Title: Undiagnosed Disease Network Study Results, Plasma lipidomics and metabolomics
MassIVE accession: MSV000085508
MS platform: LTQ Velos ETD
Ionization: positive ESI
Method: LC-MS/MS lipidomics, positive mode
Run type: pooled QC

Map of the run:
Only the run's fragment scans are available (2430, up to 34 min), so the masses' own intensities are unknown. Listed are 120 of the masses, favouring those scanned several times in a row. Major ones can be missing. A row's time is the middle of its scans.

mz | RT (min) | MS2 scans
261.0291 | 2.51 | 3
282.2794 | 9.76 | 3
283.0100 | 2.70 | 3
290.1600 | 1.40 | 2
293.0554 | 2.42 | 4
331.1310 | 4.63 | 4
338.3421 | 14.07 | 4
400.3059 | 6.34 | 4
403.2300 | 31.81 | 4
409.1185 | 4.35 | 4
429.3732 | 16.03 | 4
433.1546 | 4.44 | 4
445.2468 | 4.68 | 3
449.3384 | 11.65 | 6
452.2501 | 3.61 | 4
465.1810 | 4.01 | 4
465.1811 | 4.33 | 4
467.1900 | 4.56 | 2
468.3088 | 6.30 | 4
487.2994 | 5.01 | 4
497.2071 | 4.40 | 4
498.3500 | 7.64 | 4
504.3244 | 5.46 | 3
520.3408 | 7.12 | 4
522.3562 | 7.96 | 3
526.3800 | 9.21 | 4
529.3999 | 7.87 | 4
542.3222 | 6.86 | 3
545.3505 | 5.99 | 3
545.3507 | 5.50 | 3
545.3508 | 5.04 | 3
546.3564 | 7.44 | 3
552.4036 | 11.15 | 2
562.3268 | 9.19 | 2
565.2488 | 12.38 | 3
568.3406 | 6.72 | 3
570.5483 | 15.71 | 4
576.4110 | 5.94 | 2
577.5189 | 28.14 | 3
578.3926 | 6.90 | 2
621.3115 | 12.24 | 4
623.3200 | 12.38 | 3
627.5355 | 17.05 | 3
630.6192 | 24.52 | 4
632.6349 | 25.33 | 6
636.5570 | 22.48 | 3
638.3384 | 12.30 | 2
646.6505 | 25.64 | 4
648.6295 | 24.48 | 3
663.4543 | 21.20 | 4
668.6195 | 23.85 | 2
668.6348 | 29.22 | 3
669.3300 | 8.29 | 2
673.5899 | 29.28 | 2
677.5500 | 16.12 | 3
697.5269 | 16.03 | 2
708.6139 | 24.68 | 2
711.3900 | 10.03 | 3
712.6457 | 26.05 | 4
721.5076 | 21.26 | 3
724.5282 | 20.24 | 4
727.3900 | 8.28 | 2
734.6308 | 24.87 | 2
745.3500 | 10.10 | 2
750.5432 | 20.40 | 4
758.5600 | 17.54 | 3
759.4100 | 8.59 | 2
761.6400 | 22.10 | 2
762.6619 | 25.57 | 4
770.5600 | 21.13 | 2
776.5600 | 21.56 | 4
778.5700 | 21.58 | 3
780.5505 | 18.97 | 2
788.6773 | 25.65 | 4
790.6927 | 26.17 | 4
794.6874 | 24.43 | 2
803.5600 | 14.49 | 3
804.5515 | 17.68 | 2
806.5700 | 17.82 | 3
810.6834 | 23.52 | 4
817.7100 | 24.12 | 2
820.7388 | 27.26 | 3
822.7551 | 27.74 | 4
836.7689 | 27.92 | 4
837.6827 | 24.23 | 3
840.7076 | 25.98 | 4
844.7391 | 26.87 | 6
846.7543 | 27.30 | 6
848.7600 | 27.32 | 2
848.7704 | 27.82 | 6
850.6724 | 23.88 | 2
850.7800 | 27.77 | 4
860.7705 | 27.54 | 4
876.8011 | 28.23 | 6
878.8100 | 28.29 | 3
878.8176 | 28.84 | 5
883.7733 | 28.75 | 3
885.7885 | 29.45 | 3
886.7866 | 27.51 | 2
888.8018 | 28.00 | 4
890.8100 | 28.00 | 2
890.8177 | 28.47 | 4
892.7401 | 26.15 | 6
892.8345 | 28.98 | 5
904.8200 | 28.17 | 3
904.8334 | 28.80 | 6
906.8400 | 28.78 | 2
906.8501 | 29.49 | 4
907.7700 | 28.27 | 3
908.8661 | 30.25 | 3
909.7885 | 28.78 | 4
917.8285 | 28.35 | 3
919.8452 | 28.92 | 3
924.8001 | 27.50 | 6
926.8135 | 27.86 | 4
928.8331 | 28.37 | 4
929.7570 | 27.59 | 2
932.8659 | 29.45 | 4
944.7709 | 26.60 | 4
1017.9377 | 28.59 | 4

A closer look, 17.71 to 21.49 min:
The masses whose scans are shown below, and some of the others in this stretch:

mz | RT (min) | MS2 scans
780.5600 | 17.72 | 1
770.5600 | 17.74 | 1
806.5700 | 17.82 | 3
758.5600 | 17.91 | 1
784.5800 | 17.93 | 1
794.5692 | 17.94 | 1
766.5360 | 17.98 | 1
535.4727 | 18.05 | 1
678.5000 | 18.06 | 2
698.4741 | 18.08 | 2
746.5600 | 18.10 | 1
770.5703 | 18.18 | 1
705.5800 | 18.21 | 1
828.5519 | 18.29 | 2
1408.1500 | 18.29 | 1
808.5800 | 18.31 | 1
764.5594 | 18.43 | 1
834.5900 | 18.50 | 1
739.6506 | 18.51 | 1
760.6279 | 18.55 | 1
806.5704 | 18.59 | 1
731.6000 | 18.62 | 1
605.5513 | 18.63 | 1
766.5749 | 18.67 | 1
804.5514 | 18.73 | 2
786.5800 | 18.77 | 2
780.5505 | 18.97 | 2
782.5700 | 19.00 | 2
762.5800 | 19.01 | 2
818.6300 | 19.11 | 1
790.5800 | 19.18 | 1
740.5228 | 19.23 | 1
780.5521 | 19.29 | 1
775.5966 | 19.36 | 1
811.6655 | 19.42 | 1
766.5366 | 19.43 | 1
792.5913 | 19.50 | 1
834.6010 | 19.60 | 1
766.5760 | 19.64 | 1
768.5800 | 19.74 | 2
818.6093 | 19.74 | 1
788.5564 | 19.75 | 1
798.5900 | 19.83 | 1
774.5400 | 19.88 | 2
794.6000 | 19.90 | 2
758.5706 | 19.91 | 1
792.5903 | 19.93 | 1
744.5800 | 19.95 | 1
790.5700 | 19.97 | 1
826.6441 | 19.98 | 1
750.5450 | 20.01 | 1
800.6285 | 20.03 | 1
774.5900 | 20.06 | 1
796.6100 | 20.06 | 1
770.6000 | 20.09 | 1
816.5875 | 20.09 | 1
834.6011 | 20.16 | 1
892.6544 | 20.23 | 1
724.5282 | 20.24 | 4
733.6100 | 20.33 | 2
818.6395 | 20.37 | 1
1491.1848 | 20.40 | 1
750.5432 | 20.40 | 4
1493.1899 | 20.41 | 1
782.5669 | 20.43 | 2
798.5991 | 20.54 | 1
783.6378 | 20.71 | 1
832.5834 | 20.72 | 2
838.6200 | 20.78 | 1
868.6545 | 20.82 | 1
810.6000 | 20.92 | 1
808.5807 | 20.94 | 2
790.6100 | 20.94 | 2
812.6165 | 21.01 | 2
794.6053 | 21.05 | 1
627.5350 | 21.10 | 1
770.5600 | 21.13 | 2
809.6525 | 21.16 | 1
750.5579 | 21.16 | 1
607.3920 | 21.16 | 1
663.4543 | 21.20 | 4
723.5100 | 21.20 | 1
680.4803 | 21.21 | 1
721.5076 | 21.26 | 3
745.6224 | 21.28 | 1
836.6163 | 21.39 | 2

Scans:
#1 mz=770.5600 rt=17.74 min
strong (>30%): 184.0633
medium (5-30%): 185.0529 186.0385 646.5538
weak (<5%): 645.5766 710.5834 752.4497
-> Tentative composition C43H79NO8P+. What was isolated is the M+2 isotope of that ion.

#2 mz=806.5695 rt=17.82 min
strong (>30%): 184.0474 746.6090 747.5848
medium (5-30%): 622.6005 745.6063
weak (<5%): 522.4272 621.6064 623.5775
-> Tentative composition C46H81NO8P+. This scan alone may not settle the call. Some main peaks are unassigned, so the spectrum may be mixed.

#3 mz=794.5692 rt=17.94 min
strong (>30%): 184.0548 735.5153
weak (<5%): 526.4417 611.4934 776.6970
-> Tentative composition C45H81NO8P+. This scan alone may not settle the call.

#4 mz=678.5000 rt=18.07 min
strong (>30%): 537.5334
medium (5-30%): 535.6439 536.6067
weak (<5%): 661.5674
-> Reads as inorganic or metal-containing ion. Confidence 0.80.

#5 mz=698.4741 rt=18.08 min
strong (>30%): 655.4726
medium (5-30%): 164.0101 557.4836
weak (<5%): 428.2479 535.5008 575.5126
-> The ion is C36H70NNaO8P+. This scan alone may not settle the call.

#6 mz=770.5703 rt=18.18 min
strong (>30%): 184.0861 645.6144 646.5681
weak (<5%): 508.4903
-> C43H81NO8P+; most likely C43H80NO8P as [M+H]+. No structure assigned. This scan alone may not settle the call. Confidence 0.79.

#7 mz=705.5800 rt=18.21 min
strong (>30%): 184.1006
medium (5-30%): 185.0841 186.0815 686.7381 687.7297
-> Tentative composition C40H82O7P+. This scan alone may not settle the call. Confidence 0.82.

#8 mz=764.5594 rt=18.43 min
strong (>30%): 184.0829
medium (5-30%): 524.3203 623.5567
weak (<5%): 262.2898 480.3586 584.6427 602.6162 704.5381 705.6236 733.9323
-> Tentative composition C44H79NO7P+.

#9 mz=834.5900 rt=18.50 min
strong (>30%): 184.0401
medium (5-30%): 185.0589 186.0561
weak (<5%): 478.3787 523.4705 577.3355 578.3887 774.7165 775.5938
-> Tentative composition C48H83NO8P+. What was isolated is the M+2 isotope of that ion. Confidence 0.55.

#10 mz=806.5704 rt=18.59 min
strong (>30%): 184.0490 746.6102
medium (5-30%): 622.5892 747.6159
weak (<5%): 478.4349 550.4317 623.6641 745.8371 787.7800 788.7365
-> Tentative composition C46H81NO8P+. Confidence 0.68.

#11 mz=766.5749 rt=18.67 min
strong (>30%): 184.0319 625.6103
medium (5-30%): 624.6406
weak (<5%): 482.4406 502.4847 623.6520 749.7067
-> Tentative composition C44H81NO7P+. Confidence 0.72.

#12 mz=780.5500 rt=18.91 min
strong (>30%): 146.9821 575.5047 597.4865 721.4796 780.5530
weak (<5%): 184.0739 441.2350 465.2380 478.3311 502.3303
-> C42H80NNaO8P+; most likely C42H80NO8P as [M+Na]+. No structure assigned. Confidence 0.83.
Peak assignments: 146.9821 = C2H5NaO4P+; 721.4796 = C39H71NaO8P+ loss of C3H9N; 780.5530 = C42H80NNaO8P+ (precursor)

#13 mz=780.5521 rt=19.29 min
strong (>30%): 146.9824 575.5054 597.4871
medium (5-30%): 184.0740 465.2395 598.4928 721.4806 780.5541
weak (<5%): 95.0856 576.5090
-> C42H80NNaO8P+; most likely C42H80NO8P as [M+Na]+. No structure assigned. Confidence 0.83.
Peak assignments: 146.9824 = C2H5NaO4P+; 465.2395 = C23H39NaO6P+; 575.5054 = C37H67O4+; 721.4806 = C39H71NaO8P+ loss of C3H9N; 780.5541 = C42H80NNaO8P+ (precursor)

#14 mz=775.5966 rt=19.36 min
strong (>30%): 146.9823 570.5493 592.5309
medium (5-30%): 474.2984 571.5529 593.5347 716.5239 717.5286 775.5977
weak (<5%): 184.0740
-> Comes out with scan 13, and the two masses fit one molecule, C42H80NO8P, as [M+Na]+ there and [M+NH4]+ here. The ion is then C42H84N2O8P+.
Peak assignments: 184.0740 = C5H15NO4P+; 474.2984 = C24H45NO6P+; 592.5309 = C37H70NO4+; 716.5239 = C39H75NO8P+ loss of C3H9N; 775.5977 = C42H84N2O8P+ (precursor)

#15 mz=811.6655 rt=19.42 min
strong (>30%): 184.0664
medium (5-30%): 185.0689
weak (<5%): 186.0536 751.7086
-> Tentative composition C47H92N2O6P+. This scan alone may not settle the call.

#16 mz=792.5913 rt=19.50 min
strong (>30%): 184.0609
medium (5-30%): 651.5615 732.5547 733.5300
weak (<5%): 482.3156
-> Tentative composition C46H83NO7P+. This scan alone may not settle the call. Confidence 0.73.
Peak assignments: 184.0609 = C8H10NO4+

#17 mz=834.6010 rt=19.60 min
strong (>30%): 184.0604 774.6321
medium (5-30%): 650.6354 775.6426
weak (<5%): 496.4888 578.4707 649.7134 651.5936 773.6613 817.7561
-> A weak lead: PC 40:6, C48H84NO8P, [M+H]+. This scan alone may not settle the call. Confidence 0.67.
Peak assignments: 184.0604 = C8H10NO4+

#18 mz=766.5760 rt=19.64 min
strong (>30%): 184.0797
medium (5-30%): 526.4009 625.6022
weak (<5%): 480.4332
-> Tentative composition C44H81NO7P+. This scan alone may not settle the call. Some main peaks are unassigned, so the spectrum may be mixed.

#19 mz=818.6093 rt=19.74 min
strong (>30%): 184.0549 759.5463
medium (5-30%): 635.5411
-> Tentative composition C48H85NO7P+. This scan alone may not settle the call. Some main peaks are unassigned, so the spectrum may be mixed.

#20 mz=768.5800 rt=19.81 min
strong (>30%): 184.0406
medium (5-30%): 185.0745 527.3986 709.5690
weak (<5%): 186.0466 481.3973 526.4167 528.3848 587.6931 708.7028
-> Tentative composition C44H81NO7P+. What was isolated is the M+2 isotope of that ion. Confidence 0.59.

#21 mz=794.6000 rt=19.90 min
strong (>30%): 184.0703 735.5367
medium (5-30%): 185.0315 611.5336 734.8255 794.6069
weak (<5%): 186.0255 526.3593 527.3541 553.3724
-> Tentative composition C46H83NO7P+. What was isolated is the M+2 isotope of that ion.

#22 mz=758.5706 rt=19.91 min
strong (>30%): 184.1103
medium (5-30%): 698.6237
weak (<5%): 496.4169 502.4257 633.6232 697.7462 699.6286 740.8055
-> C42H81NO8P+; most likely C42H80NO8P as [M+H]+. No structure assigned. Confidence 0.81.
Peak assignments: 184.1103 = C6H19NO3P+

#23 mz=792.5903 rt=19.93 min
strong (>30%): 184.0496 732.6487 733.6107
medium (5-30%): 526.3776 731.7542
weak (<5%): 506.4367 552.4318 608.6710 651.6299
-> Tentative composition C46H83NO7P+. This scan alone may not settle the call. Some main peaks are unassigned, so the spectrum may be mixed.

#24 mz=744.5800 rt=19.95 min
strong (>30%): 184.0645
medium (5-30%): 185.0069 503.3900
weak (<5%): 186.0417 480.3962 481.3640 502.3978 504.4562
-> Tentative composition C42H81NO7P+. What was isolated is the M+2 isotope of that ion. Confidence 0.55.

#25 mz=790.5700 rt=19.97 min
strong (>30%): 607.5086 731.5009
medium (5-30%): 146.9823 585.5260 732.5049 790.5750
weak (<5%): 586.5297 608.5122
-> C44H82NNaO7P+; most likely C44H82NO7P as [M+Na]+. No structure assigned. Confidence 0.77.
Peak assignments: 146.9823 = C2H5NaO4P+; 585.5260 = C39H69O3+; 731.5009 = C41H73NaO7P+ loss of C3H9N; 790.5750 = C44H82NNaO7P+ (precursor)

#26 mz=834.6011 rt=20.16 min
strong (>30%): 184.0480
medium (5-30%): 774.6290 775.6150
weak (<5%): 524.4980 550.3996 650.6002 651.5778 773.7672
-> Tentative composition C48H85NO8P+.

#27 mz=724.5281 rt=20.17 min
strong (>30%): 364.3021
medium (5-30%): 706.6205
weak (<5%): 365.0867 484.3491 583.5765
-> C41H75NO7P+; most likely C41H76NO8P as [M+H-H2O]+. No structure assigned. Confidence 0.82.
Peak assignments: 364.3021 = C26H38N+

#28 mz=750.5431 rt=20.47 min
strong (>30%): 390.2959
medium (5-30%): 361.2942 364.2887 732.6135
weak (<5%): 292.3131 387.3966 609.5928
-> The ion is C43H77NO7P+. This scan alone may not settle the call.

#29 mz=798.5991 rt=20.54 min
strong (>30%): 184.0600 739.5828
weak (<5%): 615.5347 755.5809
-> Tentative composition C45H85NO8P+. This scan alone may not settle the call.

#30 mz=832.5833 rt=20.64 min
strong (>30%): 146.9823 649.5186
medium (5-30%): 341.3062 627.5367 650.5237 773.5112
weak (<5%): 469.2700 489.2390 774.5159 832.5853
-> A weak lead: PC 38:4, C46H84NO8P, [M+Na]+. Confidence 0.50.
Peak assignments: 146.9823 = C2H5NaO4P+; 341.3062 = C21H41O3+; 489.2390 = C25H39NaO6P+; 627.5367 = C41H71O4+; 773.5112 = C43H75NaO8P+ loss of C3H9N; 832.5853 = C46H84NNaO8P+ (precursor)

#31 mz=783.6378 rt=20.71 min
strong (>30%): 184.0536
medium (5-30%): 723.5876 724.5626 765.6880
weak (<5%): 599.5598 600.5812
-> Tentative composition C45H88N2O6P+. This scan alone may not settle the call.

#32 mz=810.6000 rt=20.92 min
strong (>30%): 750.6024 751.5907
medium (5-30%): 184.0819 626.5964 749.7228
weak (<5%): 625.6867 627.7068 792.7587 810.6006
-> Tentative composition C46H85NO8P+.

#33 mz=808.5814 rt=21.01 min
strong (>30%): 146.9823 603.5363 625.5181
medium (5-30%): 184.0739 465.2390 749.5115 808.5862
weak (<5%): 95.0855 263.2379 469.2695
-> C44H84NNaO8P+; most likely C44H84NO8P as [M+Na]+. No structure assigned. Confidence 0.70.
Peak assignments: 146.9823 = C2H5NaO4P+; 465.2390 = C23H39NaO6P+; 603.5363 = C39H71O4+; 749.5115 = C41H75NaO8P+ loss of C3H9N; 808.5862 = C44H84NNaO8P+ (precursor)

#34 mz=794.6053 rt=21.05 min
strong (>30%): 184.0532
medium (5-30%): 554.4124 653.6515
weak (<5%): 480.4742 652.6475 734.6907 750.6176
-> A weak lead: PC 38:3, C46H86NO8P, [M+H-H2O]+. Confidence 0.59.
Peak assignments: 554.4124 = C32H59O5P+•

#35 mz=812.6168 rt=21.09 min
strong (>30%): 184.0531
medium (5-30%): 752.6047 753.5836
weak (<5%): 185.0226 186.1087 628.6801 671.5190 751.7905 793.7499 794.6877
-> Tentative composition C46H87NO8P+. Confidence 0.64.
Peak assignments: 753.5836 = C44H82O7P+ loss of C2H5NO

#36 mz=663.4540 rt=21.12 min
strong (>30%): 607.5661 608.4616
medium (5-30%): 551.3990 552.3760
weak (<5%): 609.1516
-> The ion is C42H64O4P+. This scan alone may not settle the call. Some main peaks are unassigned, so the spectrum may be mixed.

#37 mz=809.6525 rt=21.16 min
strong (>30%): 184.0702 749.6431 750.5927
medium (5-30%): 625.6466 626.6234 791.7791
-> Tentative composition C47H90N2O6P+.

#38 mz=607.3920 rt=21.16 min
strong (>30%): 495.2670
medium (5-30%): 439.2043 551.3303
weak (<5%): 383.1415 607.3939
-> C38H56O4P+; most likely C38H55O4P as [M+H]+. No structure assigned. Confidence 0.88.
Candidates for C38H55O4P [M+H]+, with the chance of each: CC(C)(C)c1ccc(OP(=O)(Oc2ccc(C(C)(C)C)cc2C(C)(C)C)Oc2ccc(C(C)(C)C)cc2C(C)(C)C)cc1 (in silico) 0.16; (2-tert-butylphenyl) bis(2,4-ditert-butylphenyl) phosphate, CC(C)(C)c1ccc(OP(=O)(Oc2ccccc2C(C)(C)C)Oc2ccc(C(C)(C)C)cc2C(C)(C)C)c(C(C)(C)C)c1 0.04; something else 0.80
Peak assignments: 439.2043 = C26H32O4P+; 495.2670 = C30H40O4P+; 551.3303 = C34H48O4P+ loss of C4H8; 607.3939 = C38H56O4P+ (precursor)

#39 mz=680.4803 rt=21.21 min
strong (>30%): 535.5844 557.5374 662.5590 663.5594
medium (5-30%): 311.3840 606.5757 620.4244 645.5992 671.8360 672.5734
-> Tentative composition C42H67NO4P+. This ion alone may not settle the call.

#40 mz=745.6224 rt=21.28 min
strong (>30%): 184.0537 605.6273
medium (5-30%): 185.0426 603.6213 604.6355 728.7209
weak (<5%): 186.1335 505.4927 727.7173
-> The ion is C42H86N2O6P+. This scan alone may not settle the call.

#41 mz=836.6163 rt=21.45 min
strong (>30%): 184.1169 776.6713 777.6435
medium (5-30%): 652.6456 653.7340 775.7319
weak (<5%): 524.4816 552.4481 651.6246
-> Tentative composition C48H87NO8P+. Some main peaks are unassigned, so the spectrum may be mixed.

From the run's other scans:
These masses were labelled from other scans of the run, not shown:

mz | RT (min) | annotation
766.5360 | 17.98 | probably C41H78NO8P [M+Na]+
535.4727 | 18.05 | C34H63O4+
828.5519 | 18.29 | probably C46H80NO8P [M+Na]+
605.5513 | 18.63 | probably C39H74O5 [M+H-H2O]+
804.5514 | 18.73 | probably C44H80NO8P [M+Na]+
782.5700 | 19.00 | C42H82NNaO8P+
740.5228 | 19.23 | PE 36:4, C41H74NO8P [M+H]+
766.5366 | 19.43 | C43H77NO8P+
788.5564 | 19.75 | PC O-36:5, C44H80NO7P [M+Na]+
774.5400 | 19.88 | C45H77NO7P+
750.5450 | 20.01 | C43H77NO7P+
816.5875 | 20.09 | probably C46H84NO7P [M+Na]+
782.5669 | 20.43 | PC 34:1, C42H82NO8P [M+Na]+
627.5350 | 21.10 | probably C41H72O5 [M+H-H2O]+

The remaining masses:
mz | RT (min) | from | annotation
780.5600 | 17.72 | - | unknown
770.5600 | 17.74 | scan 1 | perhaps an isotope peak of C43H79NO8P+
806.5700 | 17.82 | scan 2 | tentatively C46H81NO8P+ (the spectrum may be mixed)
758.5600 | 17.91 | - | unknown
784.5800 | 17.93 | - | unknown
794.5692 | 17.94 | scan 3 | tentatively C45H81NO8P+
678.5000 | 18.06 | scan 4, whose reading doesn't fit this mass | unknown
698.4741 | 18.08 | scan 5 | probably C36H70NNaO8P+
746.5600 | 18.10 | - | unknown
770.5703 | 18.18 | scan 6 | probably C43H80NO8P [M+H]+
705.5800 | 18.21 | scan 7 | tentatively C40H82O7P+
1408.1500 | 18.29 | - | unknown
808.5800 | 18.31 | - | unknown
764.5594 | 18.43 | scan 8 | tentatively C44H79NO7P+
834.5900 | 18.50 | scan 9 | perhaps an isotope peak of C48H83NO8P+
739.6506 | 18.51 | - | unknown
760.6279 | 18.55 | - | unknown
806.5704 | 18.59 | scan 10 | tentatively C46H81NO8P+
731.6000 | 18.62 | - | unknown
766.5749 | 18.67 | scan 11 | tentatively C44H81NO7P+
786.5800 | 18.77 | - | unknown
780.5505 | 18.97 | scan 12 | probably C42H80NO8P [M+Na]+
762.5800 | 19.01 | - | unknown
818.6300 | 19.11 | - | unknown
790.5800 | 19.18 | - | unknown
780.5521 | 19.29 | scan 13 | probably C42H80NO8P [M+Na]+
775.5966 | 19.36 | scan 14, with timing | probably [M+NH4]+ of the molecule that gives 780.5521 (C42H80NO8P)
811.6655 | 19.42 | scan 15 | tentatively C47H92N2O6P+
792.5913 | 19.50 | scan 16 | tentatively C46H83NO7P+
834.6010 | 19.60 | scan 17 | tentatively PC 40:6, C48H84NO8P [M+H]+
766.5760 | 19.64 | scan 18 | tentatively C44H81NO7P+ (the spectrum may be mixed)
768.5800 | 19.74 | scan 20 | perhaps an isotope peak of C44H81NO7P+
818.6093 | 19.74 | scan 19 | tentatively C48H85NO7P+ (the spectrum may be mixed)
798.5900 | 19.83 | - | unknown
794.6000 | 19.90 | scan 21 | perhaps an isotope peak of C46H83NO7P+
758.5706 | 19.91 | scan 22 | probably C42H80NO8P [M+H]+
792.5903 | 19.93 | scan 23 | tentatively C46H83NO7P+ (the spectrum may be mixed)
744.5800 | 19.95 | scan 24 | perhaps an isotope peak of C42H81NO7P+
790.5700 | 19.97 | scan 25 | probably C44H82NO7P [M+Na]+
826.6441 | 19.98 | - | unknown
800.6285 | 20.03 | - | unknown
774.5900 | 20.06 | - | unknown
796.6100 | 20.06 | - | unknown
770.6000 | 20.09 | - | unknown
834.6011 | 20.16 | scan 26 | tentatively C48H85NO8P+
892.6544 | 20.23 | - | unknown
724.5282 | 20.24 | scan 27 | probably C41H76NO8P [M+H-H2O]+
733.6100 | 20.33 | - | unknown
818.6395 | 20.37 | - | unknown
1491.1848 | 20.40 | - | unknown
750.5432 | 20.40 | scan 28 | probably C43H77NO7P+
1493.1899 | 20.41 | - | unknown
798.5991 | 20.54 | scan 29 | tentatively C45H85NO8P+
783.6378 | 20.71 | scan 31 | tentatively C45H88N2O6P+
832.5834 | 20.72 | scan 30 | tentatively PC 38:4, C46H84NO8P [M+Na]+
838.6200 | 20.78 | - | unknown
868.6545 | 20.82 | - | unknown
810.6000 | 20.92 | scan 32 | tentatively C46H85NO8P+
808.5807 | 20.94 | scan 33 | probably C44H84NO8P [M+Na]+
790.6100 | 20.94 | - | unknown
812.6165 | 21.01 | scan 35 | tentatively C46H87NO8P+
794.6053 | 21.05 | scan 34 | tentatively PC 38:3, C46H86NO8P [M+H-H2O]+
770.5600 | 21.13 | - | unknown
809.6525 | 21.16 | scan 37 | tentatively C47H90N2O6P+
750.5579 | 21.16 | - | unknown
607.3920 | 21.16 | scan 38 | probably C38H55O4P [M+H]+
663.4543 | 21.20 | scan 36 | probably C42H64O4P+ (the spectrum may be mixed)
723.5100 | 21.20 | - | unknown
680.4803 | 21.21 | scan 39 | tentatively C42H67NO4P+
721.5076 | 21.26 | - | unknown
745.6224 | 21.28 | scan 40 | probably C42H86N2O6P+
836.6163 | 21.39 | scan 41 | tentatively C48H87NO8P+ (the spectrum may be mixed)

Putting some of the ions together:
- At 19.29 min, 2 masses probably come from one molecule, C42H80NO8P: 780.5521 [M+Na]+ and 775.5966 [M+NH4]+.